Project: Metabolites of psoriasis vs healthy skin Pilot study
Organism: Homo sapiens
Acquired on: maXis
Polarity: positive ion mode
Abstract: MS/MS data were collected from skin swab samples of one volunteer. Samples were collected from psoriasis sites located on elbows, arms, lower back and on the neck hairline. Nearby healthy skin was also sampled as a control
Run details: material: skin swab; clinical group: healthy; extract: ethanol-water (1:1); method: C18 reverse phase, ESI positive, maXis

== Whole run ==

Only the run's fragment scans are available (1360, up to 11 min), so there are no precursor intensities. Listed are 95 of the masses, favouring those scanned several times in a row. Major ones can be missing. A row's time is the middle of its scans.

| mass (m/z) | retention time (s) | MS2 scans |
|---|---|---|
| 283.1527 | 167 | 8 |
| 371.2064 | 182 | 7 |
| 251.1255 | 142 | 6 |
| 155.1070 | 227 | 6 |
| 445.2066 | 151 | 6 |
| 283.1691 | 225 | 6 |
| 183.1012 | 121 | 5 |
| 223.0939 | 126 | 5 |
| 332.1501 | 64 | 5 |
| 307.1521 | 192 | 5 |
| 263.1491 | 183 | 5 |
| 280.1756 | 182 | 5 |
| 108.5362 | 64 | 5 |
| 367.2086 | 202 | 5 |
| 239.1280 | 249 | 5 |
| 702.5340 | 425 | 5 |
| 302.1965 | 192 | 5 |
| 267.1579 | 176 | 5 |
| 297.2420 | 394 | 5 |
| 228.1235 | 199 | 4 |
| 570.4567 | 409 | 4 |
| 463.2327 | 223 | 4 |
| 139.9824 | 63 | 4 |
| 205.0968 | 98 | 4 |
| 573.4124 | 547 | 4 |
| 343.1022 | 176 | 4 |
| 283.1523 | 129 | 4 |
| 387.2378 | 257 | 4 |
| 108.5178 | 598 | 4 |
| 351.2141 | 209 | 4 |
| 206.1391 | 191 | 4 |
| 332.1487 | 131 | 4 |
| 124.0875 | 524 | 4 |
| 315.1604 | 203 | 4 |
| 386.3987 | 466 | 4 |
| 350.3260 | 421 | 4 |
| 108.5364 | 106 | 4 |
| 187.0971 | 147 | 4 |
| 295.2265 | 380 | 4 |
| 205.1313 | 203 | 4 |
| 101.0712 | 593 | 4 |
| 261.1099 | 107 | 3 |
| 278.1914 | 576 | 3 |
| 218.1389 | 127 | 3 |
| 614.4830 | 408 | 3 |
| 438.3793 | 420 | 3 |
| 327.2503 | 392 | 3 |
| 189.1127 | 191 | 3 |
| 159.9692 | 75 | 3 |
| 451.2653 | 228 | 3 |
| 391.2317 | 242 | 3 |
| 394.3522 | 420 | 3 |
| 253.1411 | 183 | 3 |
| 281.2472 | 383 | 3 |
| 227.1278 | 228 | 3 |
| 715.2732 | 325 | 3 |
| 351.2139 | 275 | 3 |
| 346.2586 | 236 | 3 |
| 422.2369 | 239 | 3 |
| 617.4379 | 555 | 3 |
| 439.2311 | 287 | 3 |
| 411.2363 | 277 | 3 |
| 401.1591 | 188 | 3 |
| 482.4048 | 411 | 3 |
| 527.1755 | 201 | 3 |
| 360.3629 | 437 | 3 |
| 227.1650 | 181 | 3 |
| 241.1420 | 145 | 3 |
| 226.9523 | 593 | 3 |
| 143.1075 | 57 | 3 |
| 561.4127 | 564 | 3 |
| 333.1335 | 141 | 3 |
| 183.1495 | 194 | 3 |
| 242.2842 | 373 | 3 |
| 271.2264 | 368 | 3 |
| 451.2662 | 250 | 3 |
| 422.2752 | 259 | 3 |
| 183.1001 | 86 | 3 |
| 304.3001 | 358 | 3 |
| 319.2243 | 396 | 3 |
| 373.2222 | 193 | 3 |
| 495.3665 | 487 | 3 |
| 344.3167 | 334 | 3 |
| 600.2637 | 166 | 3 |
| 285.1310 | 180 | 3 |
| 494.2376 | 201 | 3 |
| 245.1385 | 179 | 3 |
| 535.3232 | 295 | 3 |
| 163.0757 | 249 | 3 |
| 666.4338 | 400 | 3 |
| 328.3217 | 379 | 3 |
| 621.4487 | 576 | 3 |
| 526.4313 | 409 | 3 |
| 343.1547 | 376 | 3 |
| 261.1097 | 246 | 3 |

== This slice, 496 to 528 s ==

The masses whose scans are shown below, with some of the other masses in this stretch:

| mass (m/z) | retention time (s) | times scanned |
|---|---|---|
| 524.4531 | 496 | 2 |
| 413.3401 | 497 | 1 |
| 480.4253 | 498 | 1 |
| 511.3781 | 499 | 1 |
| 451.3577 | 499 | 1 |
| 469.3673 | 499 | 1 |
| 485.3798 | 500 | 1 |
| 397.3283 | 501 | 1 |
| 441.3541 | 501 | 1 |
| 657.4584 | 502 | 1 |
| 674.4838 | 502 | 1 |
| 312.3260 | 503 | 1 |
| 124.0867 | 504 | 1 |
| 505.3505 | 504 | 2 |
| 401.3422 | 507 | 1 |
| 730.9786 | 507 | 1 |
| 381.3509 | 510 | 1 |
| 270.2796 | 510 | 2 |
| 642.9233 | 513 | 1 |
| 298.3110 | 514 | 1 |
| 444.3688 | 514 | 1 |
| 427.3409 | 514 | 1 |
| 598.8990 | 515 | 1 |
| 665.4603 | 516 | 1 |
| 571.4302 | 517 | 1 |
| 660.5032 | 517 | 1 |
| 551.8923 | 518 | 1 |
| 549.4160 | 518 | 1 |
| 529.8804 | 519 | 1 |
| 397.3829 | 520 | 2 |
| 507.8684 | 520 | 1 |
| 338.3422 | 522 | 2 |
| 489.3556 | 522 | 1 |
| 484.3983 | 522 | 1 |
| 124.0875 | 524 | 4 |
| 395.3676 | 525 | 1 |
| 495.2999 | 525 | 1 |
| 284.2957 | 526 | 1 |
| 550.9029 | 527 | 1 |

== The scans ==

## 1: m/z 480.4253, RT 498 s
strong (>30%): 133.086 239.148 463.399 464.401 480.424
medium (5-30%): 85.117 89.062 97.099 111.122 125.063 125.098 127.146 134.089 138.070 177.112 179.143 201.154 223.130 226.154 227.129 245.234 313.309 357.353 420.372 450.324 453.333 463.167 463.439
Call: Tentative composition C26H58NO6+.

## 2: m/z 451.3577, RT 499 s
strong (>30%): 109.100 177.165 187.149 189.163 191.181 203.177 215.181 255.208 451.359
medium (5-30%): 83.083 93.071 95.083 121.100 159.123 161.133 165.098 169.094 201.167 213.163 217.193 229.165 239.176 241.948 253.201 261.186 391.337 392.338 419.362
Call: The ion is C31H47O2+. Much of the strong signal is not assigned to this ion.

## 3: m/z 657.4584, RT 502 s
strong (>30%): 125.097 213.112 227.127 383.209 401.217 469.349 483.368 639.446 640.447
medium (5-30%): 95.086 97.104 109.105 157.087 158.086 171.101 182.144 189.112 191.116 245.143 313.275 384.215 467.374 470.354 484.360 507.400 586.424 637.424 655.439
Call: The ion is C36H65O10+. This scan alone may not settle the call.

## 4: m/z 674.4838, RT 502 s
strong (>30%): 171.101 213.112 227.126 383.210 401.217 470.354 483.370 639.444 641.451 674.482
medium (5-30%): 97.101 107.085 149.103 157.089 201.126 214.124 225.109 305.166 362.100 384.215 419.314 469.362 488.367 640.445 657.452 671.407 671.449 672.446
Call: Tentative composition C36H68NO10+. Another ion of the same compound would help confirm this.

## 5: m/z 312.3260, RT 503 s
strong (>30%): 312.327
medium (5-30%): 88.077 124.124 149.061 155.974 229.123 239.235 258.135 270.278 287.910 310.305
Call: Tentative composition C20H42NO+. The call may need more than this one scan.

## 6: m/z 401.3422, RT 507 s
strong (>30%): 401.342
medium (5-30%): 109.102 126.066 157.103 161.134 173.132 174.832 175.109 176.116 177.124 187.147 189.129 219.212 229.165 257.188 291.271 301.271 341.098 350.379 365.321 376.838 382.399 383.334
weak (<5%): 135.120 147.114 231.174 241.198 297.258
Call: Tentative composition C27H45O2+.

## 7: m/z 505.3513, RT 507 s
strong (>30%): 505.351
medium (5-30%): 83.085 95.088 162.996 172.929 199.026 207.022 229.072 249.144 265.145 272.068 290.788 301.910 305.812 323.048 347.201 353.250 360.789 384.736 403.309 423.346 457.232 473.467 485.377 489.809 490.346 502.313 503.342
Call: Tentative composition C30H49O6+. This scan alone may not settle the call. Much of the strong signal is not assigned to this ion.

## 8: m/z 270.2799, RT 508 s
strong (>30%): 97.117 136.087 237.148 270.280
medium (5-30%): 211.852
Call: Tentative composition C17H36NO+. This scan alone may not settle the call.

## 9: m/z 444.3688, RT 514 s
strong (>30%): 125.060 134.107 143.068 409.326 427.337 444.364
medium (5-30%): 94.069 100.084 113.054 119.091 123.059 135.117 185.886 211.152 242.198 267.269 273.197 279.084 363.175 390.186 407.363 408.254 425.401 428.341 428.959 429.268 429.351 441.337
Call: Tentative composition C25H50NO5+. Much of the strong signal is not assigned to this ion.

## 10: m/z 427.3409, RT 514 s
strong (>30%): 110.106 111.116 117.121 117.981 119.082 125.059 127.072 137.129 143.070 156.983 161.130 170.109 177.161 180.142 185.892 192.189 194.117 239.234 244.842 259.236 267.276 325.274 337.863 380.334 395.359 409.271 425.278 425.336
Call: By mass alone: 143.070 C7H11O3+.

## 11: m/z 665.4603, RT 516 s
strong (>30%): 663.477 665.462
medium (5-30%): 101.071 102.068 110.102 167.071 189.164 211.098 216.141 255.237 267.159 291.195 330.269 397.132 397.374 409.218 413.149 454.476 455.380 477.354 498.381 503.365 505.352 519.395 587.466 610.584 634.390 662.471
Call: By mass alone: 101.071 C4H9N2O+.

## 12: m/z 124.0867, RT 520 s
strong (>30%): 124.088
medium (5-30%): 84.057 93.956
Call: Tentative composition C6H10N3+. This scan alone may not settle the call.

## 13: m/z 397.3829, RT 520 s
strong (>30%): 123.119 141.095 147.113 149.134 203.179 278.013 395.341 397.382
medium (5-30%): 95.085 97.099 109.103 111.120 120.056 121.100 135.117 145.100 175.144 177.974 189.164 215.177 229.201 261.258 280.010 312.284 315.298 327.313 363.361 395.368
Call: By mass alone: 147.113 C6H15N2O2+, 135.117 C10H15+, 95.085 C7H11+.

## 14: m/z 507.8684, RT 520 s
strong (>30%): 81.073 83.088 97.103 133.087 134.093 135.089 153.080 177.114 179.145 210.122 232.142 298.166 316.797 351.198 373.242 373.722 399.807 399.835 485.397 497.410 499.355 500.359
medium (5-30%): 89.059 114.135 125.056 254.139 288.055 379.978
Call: By mass alone: 89.059 C4H9O2+. Commonly read as 89.059 (polyethylene glycol unit), though other structures fit.

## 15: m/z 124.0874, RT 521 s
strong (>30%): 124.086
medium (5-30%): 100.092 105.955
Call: Tentative composition C6H10N3+. This scan alone may not settle the call.

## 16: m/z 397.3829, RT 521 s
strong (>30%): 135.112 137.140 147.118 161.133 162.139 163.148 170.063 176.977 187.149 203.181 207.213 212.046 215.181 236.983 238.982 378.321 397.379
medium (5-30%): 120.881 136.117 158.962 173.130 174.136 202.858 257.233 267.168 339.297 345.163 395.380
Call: By mass alone: 163.148 C12H19+, 161.133 C12H17+, 135.112 C5H15N2O2+.

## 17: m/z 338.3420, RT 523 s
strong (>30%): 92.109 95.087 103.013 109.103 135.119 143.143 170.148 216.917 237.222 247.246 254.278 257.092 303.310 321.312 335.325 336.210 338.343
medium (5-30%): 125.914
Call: Tentative composition C22H44NO+. This scan alone may not settle the call.

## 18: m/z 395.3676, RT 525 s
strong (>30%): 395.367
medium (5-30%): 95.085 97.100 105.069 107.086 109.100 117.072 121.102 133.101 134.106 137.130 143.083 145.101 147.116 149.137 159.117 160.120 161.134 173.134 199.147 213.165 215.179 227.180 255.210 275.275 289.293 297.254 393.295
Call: Tentative composition C29H47+.

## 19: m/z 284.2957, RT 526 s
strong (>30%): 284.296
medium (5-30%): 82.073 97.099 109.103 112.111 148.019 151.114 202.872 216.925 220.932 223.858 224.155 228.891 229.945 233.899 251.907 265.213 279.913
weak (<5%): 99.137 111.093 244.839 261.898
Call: Tentative composition C18H38NO+.

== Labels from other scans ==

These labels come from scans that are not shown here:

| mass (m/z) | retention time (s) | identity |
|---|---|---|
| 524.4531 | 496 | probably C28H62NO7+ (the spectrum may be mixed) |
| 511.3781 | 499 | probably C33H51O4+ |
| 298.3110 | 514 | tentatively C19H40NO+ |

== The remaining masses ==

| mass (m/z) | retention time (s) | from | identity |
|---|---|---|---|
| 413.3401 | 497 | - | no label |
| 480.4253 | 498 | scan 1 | tentatively C26H58NO6+ |
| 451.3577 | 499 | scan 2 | probably C31H47O2+ (the spectrum may be mixed) |
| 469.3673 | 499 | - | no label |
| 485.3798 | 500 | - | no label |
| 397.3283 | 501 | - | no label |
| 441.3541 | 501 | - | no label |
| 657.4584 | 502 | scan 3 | probably C36H65O10+ |
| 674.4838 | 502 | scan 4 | tentatively C36H68NO10+ |
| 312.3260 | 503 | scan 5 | tentatively C20H42NO+ |
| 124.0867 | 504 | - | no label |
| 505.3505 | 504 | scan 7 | tentatively C30H49O6+ (the spectrum may be mixed) |
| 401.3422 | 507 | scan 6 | tentatively C27H45O2+ |
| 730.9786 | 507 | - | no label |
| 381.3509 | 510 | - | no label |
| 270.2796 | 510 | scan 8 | tentatively C17H36NO+ |
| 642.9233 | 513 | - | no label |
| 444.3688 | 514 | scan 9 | tentatively C25H50NO5+ (the spectrum may be mixed) |
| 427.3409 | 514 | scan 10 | no label |
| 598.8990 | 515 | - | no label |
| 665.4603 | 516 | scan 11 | no label |
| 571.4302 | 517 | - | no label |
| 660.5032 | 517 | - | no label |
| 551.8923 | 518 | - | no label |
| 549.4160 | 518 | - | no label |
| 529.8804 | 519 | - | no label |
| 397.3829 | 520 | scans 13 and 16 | no label |
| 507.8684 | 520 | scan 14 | no label |
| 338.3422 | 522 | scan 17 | tentatively C22H44NO+ |
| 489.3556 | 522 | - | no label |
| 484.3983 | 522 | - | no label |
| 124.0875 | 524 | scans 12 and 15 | tentatively C6H10N3+ |
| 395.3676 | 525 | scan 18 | tentatively C29H47+ |
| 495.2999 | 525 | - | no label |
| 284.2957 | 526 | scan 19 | tentatively C18H38NO+ |
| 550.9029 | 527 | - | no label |